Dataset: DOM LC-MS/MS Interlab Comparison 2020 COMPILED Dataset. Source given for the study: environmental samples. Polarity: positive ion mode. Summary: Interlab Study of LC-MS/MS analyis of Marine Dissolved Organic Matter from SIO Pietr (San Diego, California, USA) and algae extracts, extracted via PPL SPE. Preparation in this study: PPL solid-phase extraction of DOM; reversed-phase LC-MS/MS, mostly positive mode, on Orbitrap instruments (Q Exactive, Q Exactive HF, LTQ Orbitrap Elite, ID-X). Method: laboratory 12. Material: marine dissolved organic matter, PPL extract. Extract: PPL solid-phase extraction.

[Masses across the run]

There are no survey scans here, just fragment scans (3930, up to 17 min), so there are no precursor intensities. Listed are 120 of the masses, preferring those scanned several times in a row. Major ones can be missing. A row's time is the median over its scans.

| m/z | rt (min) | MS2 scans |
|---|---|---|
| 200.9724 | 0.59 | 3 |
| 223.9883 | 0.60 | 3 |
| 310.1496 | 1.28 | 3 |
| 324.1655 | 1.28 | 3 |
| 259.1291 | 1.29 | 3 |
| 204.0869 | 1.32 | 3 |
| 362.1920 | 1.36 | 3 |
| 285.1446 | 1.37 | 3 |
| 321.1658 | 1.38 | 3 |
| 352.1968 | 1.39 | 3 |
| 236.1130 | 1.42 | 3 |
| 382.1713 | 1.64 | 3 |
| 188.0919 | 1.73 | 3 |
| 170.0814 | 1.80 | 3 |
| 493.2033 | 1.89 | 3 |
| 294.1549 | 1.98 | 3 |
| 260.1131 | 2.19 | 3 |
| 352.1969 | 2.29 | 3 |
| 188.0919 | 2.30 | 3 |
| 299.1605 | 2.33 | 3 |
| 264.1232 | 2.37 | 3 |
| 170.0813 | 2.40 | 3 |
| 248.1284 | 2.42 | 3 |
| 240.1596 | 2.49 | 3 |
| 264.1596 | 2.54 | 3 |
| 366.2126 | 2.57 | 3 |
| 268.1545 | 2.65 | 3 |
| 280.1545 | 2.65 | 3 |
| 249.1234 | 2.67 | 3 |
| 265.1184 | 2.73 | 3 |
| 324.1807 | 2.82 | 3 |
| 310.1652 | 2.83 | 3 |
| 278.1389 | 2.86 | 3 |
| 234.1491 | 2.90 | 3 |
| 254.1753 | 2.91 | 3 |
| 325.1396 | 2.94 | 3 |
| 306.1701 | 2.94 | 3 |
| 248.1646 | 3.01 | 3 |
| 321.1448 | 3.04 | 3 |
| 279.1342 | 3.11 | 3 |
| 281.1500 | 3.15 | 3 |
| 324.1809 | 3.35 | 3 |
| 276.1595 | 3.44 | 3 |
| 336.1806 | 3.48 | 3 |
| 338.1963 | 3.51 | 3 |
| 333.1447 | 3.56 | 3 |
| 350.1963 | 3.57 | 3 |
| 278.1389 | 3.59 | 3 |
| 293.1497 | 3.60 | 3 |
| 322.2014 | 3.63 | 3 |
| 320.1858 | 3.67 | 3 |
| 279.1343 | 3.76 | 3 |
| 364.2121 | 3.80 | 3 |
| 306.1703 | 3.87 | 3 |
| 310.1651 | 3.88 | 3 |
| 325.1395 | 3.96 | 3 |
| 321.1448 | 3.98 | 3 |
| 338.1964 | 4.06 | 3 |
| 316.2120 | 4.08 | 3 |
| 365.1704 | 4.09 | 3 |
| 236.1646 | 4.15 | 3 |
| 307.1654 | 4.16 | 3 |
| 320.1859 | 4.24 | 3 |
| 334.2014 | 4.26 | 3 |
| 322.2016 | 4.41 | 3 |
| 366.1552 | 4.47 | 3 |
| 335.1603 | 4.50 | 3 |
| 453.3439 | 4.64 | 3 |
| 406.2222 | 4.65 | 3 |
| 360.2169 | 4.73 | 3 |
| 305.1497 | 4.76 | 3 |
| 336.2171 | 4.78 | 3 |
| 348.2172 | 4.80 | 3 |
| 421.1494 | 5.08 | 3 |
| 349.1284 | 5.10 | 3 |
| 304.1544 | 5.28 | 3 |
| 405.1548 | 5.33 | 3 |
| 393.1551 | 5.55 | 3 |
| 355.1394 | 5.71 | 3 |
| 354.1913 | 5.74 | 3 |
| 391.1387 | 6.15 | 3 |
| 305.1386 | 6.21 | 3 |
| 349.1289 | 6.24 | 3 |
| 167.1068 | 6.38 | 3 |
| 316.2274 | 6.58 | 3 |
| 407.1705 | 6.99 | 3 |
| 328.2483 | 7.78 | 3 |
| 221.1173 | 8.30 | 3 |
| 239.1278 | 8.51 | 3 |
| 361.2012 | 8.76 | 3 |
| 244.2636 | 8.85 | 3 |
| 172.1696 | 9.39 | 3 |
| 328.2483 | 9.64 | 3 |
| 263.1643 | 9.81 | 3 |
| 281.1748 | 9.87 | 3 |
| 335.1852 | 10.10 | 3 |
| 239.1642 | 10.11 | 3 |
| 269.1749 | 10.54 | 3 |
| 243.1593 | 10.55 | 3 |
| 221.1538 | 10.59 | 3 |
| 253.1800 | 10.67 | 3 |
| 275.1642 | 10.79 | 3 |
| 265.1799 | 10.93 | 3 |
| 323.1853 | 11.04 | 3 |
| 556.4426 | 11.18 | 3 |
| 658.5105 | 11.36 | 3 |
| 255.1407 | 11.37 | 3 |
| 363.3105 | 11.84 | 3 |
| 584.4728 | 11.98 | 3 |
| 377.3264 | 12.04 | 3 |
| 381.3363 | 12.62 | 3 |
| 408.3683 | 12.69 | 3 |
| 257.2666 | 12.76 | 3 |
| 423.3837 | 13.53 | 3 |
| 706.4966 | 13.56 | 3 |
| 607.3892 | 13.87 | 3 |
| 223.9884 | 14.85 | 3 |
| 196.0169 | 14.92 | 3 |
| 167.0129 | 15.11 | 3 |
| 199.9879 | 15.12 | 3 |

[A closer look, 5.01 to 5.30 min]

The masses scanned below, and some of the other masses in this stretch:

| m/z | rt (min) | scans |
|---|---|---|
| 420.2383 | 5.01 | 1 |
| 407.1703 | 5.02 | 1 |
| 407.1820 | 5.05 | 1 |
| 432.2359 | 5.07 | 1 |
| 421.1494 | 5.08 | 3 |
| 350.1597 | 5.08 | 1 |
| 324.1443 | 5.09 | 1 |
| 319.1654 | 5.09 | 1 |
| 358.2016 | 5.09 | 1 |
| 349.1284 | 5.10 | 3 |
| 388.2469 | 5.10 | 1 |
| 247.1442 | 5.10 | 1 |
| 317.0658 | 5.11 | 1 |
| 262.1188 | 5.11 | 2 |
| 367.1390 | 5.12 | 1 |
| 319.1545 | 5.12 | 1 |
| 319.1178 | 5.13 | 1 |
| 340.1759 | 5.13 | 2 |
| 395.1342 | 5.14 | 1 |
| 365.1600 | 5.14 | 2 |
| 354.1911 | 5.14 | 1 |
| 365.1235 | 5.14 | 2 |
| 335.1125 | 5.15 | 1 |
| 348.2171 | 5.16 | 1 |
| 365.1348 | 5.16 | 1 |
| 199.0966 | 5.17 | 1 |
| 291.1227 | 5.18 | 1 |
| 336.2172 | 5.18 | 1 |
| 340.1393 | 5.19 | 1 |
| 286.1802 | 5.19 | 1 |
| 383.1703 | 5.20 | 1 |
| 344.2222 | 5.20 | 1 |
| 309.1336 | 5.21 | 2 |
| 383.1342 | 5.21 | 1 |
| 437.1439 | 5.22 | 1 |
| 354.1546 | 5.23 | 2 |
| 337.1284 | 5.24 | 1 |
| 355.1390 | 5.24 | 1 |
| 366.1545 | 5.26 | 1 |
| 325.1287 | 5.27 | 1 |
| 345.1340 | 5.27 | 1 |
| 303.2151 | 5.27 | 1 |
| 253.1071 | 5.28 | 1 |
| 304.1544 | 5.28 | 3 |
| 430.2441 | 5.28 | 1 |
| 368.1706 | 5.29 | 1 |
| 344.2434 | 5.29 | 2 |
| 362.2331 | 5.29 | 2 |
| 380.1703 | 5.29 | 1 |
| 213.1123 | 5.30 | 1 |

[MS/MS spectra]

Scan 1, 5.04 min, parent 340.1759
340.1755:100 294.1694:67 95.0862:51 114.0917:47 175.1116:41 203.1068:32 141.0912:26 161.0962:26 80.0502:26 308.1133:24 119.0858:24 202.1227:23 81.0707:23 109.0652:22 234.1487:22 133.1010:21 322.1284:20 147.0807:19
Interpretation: Likely formula C17H25NO6 ([M+H]+, ion C17H26NO6+). Confidence 0.78. Likely class: Carboxylic acids and derivatives.
Peak assignments:
340.1755 C17H26NO6+ precursor
234.1487 C14H20NO2+
203.1068 C13H15O2+
202.1227 C13H16NO+
175.1116 C12H15O+
161.0962 C11H13O+
147.0807 C10H11O+
141.0912 C8H13O2+
119.0858 C9H11+
114.0917 C6H12NO+
109.0652 C7H9O+
95.0862 C7H11+
81.0707 C6H9+
80.0502 C5H6N+

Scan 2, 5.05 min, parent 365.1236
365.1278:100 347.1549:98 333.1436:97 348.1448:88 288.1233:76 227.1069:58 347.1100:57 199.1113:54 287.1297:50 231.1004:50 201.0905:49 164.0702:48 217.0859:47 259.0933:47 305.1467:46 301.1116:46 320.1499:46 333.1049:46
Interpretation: Tentative composition C18H21O8+. A better scan would help confirm this.

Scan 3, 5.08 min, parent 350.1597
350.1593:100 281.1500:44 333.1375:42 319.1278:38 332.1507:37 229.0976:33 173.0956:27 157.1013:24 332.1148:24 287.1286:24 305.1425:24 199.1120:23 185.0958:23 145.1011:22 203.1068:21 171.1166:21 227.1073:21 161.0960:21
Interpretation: The ion is C18H24NO6+. Confidence 0.97.
Peak assignments:
350.1593 C18H24NO6+ precursor
332.1507 C18H22NO5+
287.1286 C17H19O4+
227.1073 C15H15O2+
203.1068 C13H15O2+
199.1120 C14H15O+
185.0958 C13H13O+
171.1166 C13H15+
161.0960 C11H13O+
157.1013 C12H13+
145.1011 C11H13+

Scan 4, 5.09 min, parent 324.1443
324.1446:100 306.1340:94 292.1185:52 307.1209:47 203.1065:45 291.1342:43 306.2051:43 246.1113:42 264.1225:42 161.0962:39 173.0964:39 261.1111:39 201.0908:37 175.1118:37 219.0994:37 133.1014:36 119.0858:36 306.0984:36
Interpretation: The ion is C16H22NO6+. Confidence 1.00.
Peak assignments:
324.1446 C16H22NO6+ precursor
306.1340 C16H20NO5+
292.1185 C15H18NO5+
203.1065 C13H15O2+
201.0908 C13H13O2+
175.1118 C12H15O+
173.0964 C12H13O+
161.0962 C11H13O+
119.0858 C9H11+

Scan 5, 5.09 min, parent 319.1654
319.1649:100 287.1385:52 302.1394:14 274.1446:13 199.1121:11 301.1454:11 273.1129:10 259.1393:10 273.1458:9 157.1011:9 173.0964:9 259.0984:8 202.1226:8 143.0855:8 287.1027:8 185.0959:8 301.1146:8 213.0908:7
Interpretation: Precursor loses NH3 to 302.1394, CH3NO to 274.1446. Small ions: 143.0855 C11H11+.

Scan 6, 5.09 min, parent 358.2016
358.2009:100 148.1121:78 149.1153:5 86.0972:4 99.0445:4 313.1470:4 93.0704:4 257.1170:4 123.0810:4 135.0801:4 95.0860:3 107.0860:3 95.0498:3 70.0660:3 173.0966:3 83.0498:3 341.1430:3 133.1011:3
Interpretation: Tentative composition C21H28NO4+. Confidence 0.89.
Peak assignments:
358.2009 C21H28NO4+ precursor
173.0966 C12H13O+
148.1121 C10H14N+
135.0801 C9H11O+
107.0860 C8H11+
99.0445 C5H7O2+
95.0860 C7H11+
95.0498 C6H7O+
93.0704 C7H9+
86.0972 C5H12N+
83.0498 C5H7O+
70.0660 C4H8N+

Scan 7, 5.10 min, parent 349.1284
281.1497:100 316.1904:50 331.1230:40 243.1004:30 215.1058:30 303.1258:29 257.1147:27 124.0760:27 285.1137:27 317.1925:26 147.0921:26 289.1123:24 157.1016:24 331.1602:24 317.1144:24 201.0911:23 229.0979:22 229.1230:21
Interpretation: Precursor loses CH2O2 + H2O to 285.1137. Small ions: 157.1016 C12H13+, 147.0921 C9H11N2+, 124.0760 C7H10NO+.

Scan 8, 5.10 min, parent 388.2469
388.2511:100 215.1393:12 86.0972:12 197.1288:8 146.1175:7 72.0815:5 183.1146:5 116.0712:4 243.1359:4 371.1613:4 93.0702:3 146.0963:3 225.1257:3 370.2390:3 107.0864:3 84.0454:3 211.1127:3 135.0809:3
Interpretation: Small ions: 146.0963 C10H12N+, 135.0809 C9H11O+, 116.0712 C5H10NO2+, 107.0864 C8H11+, 93.0702 C7H9+, 86.0972 C5H12N+, 72.0815 C4H10N+.

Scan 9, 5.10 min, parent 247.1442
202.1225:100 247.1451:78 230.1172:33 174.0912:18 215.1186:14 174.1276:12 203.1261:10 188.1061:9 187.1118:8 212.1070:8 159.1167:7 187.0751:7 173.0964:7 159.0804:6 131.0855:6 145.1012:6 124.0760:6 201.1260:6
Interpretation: The ion is C14H19N2O2+. Confidence 1.00.
Peak assignments:
247.1451 C14H19N2O2+ precursor
215.1186 C13H15N2O+
212.1070 C14H14NO+
202.1225 C13H16NO+
187.1118 C13H15O+
187.0751 C12H11O2+
174.1276 C12H16N+
174.0912 C11H12NO+
173.0964 C12H13O+
159.1167 C12H15+
159.0804 C11H11O+
145.1012 C11H13+
131.0855 C10H11+
124.0760 C7H10NO+

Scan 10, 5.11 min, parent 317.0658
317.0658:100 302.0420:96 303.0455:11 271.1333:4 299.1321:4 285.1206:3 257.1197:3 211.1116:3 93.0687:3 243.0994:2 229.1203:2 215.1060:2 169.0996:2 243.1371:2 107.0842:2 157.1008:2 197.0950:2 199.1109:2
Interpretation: Tentative composition C16H13O7+. A better scan would help confirm this.

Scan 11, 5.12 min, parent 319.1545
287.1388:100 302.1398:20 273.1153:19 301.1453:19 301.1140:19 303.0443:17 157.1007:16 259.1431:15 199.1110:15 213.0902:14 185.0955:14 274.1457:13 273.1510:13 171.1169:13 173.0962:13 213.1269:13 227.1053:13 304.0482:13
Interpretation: Likely formula C18H22O5 ([M+H]+, ion C18H23O5+).

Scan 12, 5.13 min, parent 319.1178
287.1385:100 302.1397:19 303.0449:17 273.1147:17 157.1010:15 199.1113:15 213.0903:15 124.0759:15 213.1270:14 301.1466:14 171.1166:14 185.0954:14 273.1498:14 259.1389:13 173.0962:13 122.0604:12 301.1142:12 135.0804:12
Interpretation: The ion is C17H19O6+. Possibly formed in the source.

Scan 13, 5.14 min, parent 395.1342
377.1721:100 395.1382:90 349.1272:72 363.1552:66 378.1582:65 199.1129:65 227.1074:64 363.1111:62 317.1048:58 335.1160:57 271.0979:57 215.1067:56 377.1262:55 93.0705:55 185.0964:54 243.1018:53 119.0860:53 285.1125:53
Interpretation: Likely formula C19H22O9 ([M+H]+, ion C19H23O9+). Confidence 0.96.
Peak assignments:
395.1382 C19H23O9+ precursor
285.1125 C17H17O4+
271.0979 C16H15O4+
243.1018 C15H15O3+
227.1074 C15H15O2+
215.1067 C14H15O2+
199.1129 C14H15O+
185.0964 C13H13O+
119.0860 C9H11+
93.0705 C7H9+

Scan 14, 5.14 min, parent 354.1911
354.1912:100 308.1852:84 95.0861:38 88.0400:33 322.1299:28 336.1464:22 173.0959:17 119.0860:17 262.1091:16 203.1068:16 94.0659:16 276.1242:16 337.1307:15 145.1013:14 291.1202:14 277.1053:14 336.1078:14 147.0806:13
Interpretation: The ion is C18H28NO6+. Confidence 0.98.
Peak assignments:
354.1912 C18H28NO6+ precursor
276.1242 C15H18NO4+
203.1068 C13H15O2+
173.0959 C12H13O+
147.0806 C10H11O+
145.1013 C11H13+
119.0860 C9H11+
95.0861 C7H11+
94.0659 C6H8N+
88.0400 C3H6NO2+

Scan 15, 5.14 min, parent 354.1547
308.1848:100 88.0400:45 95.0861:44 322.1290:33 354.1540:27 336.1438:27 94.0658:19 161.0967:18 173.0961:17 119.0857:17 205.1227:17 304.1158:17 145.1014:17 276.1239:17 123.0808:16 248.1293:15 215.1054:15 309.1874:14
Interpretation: The ion is C17H24NO7+. Confidence 0.99.
Peak assignments:
354.1540 C17H24NO7+ precursor
322.1290 C16H20NO6+
276.1239 C15H18NO4+
248.1293 C14H18NO3+
205.1227 C13H17O2+
173.0961 C12H13O+
161.0967 C11H13O+
145.1014 C11H13+
119.0857 C9H11+
95.0861 C7H11+
94.0658 C6H8N+
88.0400 C3H6NO2+

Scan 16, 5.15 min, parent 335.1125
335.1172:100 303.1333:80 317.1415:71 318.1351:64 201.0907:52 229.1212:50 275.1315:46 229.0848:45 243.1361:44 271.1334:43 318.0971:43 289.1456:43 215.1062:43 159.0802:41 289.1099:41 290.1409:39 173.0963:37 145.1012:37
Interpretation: Tentative composition C17H19O7+. Another ion of the same compound would help confirm this.

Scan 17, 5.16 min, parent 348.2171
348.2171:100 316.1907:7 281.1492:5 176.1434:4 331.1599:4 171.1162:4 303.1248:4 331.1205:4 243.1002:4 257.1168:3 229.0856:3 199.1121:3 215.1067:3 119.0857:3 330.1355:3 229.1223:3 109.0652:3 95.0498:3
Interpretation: The ion is C20H30NO4+. Confidence 0.96.
Peak assignments:
348.2171 C20H30NO4+ precursor
316.1907 C19H26NO3+
229.1223 C15H17O2+
215.1067 C14H15O2+
199.1121 C14H15O+
176.1434 C12H18N+
119.0857 C9H11+
109.0652 C7H9O+
95.0498 C6H7O+

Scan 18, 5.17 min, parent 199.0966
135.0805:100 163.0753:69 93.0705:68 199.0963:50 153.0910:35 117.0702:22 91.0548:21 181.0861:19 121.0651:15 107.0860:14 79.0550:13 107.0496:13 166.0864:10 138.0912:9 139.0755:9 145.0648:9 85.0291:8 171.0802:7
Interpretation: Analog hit: Alyxialactone | CC1C(O)CC2C(CO)C(=O)OCC12 | [M+H]+ | delta -2.0157 | -H2. Likely C10H14O4, observed as [M+H]+. The link is tentative.
Peak assignments:
199.0963 C10H15O4+ precursor
181.0861 C10H13O3+
163.0753 C10H11O2+
153.0910 C9H13O2+
145.0648 C10H9O+
135.0805 C9H11O+
121.0651 C8H9O+
117.0702 C9H9+
107.0860 C8H11+
107.0496 C7H7O+
93.0705 C7H9+
91.0548 C7H7+
79.0550 C6H7+

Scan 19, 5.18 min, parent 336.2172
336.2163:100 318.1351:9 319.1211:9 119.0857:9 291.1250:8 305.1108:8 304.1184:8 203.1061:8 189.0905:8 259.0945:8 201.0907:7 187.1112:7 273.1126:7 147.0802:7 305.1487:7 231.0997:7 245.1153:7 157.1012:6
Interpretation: Tentative composition C19H30NO4+. A better scan would help confirm this.

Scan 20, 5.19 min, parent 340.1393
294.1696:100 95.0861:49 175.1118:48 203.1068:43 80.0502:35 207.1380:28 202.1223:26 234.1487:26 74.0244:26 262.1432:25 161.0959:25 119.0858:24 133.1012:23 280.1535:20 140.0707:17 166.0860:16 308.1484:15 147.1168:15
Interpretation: The ion is C16H22NO7+. Confidence 0.91.
Peak assignments:
234.1487 C14H20NO2+
207.1380 C13H19O2+
203.1068 C13H15O2+
202.1223 C13H16NO+
175.1118 C12H15O+
166.0860 C9H12NO2+
161.0959 C11H13O+
147.1168 C11H15+
140.0707 C7H10NO2+
119.0858 C9H11+
95.0861 C7H11+
80.0502 C5H6N+
74.0244 C2H4NO2+

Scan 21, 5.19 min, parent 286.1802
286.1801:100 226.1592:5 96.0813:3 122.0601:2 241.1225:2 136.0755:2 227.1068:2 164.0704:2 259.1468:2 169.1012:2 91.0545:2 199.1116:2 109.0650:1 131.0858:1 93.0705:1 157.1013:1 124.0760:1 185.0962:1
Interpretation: The ion is C18H24NO2+. Confidence 0.99.
Peak assignments:
286.1801 C18H24NO2+ precursor
241.1225 C16H17O2+
227.1068 C15H15O2+
226.1592 C16H20N+
199.1116 C14H15O+
185.0962 C13H13O+
169.1012 C13H13+
164.0704 C9H10NO2+
157.1013 C12H13+
136.0755 C8H10NO+
131.0858 C10H11+
124.0760 C7H10NO+
122.0601 C7H8NO+
109.0650 C7H9O+
96.0813 C6H10N+
93.0705 C7H9+
91.0545 C7H7+

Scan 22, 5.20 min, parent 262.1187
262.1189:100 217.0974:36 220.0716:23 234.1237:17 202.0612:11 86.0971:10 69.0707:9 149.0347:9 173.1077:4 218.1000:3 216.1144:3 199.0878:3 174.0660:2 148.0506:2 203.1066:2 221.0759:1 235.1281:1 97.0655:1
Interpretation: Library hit: Imazapyr; C13H15N3O3; [M+H]+; CC(C)C1(C)N=C(c2ncccc2C(=O)O)NC1=O.
Peak assignments:
262.1189 C13H16N3O3+ precursor
234.1237 C12H16N3O2+
220.0716 C10H10N3O3+
217.0974 C12H13N2O2+
216.1144 C12H14N3O+
202.0612 C10H8N3O2+
199.0878 C12H11N2O+
174.0660 C9H8N3O+
173.1077 C11H13N2+
149.0347 C7H5N2O2+
148.0506 C7H6N3O+
97.0655 C6H9O+
86.0971 C5H12N+
69.0707 C5H9+

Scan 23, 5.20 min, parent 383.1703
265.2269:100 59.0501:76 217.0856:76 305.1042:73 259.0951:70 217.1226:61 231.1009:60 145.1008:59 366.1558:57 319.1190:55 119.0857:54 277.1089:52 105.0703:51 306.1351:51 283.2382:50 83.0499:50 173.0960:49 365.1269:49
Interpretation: Likely formula C19H26O8 ([M+H]+, ion C19H27O8+). Confidence 0.98.
Peak assignments:
319.1190 C17H19O6+
277.1089 C15H17O5+
217.1226 C14H17O2+
217.0856 C13H13O3+
173.0960 C12H13O+
145.1008 C11H13+
119.0857 C9H11+
105.0703 C8H9+
83.0499 C5H7O+
59.0501 C3H7O+

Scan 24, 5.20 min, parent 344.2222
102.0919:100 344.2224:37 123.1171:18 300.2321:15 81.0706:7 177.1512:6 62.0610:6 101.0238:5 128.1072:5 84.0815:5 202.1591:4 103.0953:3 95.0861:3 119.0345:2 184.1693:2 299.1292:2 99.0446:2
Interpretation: The ion is C21H30NO3+. Confidence 0.98.
Peak assignments:
344.2224 C21H30NO3+ precursor
300.2321 C20H30NO+
202.1591 C14H20N+
128.1072 C7H14NO+
123.1171 C9H15+
102.0919 C5H12NO+
101.0238 C4H5O3+
84.0815 C5H10N+
81.0706 C6H9+
62.0610 C2H8NO+

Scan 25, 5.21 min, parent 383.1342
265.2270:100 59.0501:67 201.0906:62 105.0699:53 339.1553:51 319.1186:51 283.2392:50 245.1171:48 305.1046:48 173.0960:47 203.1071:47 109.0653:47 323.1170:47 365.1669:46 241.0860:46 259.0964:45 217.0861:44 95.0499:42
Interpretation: Likely formula C18H22O9 ([M+H]+, ion C18H23O9+). Confidence 0.89.
Peak assignments:
319.1186 C17H19O6+
259.0964 C15H15O4+
245.1171 C15H17O3+
241.0860 C15H13O3+
217.0861 C13H13O3+
203.1071 C13H15O2+
173.0960 C12H13O+
109.0653 C7H9O+
105.0699 C8H9+
95.0499 C6H7O+
59.0501 C3H7O+

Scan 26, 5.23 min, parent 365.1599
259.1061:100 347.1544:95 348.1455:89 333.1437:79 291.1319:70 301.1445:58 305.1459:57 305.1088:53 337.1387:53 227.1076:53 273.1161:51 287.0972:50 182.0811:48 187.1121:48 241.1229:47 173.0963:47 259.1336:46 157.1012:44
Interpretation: Tentative composition C19H25O7+.

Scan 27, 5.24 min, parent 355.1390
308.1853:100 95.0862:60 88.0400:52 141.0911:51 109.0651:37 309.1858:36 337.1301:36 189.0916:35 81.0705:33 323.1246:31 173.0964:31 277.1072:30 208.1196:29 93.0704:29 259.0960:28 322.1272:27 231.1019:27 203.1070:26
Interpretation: Precursor loses H2O to 337.1301. Small ions: 141.0911 C8H13O2+, 109.0651 C7H9O+, 95.0862 C7H11+, 93.0704 C7H9+, 88.0400 C3H6NO2+, 81.0705 C6H9+.

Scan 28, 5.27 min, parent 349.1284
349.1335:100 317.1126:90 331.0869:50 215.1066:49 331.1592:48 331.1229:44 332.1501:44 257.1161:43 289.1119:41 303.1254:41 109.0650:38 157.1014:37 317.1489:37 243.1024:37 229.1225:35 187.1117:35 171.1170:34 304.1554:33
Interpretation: Likely formula C18H20O7 ([M+H]+, ion C18H21O7+). Confidence 0.94.
Peak assignments:
243.1024 C15H15O3+
229.1225 C15H17O2+
215.1066 C14H15O2+
187.1117 C13H15O+
171.1170 C13H15+
157.1014 C12H13+
109.0650 C7H9O+

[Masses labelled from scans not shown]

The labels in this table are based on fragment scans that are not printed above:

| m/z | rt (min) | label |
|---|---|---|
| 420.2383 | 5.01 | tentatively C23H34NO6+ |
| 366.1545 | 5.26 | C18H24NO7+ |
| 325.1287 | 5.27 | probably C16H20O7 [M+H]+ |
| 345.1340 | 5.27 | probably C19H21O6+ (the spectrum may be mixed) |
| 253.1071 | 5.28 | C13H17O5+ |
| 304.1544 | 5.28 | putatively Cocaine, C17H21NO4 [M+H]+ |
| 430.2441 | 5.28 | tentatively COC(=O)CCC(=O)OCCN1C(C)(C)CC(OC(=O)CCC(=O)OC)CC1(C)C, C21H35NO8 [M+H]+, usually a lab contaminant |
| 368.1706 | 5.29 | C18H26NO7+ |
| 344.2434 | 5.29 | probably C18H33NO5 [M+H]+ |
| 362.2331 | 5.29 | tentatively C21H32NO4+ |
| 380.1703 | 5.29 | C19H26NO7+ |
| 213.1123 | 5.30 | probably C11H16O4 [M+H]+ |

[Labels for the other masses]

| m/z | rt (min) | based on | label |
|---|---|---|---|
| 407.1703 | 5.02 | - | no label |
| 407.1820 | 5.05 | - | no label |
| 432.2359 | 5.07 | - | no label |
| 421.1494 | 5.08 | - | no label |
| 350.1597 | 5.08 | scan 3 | C18H24NO6+ |
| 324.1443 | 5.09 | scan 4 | C16H22NO6+ |
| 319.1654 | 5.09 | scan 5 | no label |
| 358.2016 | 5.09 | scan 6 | tentatively C21H28NO4+ |
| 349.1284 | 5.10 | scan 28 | probably C18H20O7 [M+H]+ |
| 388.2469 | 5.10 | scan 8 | no label |
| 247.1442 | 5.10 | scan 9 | C14H19N2O2+ |
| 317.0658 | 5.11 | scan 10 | tentatively C16H13O7+ |
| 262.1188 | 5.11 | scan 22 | putatively Imazapyr, C13H15N3O3 [M+H]+ |
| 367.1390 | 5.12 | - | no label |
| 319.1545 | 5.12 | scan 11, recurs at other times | probably C18H22O5 [M+H]+ (perhaps background, or a peak's tail) |
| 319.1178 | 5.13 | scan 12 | probably C17H19O6+ |
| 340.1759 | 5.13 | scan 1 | probably C17H25NO6 [M+H]+ |
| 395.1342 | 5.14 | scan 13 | probably C19H22O9 [M+H]+ |
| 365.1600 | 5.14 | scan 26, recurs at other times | tentatively C19H25O7+ (perhaps background, or a peak's tail) |
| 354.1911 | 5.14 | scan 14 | C18H28NO6+ |
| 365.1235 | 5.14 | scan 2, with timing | probably [M+H-H2O]+ of the molecule that gives 383.1342 (C18H22O9) |
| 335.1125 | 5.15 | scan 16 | tentatively C17H19O7+ |
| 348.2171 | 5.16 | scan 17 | C20H30NO4+ |
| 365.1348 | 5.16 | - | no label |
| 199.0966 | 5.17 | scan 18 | probably C10H14O4 [M+H]+ |
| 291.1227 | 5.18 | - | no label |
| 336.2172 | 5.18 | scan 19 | tentatively C19H30NO4+ |
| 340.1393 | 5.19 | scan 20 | C16H22NO7+ |
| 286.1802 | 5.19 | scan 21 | C18H24NO2+ |
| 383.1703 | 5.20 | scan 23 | probably C19H26O8 [M+H]+ |
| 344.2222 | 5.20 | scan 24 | C21H30NO3+ |
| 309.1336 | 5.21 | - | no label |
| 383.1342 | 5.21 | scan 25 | probably C18H22O9 [M+H]+ |
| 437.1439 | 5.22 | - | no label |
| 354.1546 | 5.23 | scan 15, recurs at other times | C17H24NO7+ (perhaps background, or a peak's tail) |
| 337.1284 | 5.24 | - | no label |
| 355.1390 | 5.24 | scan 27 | no label |
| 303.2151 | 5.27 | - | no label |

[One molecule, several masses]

- At 5.21 min, 2 masses probably come from one molecule, C18H22O9: 383.1342 [M+H]+ and 365.1235 [M+H-H2O]+.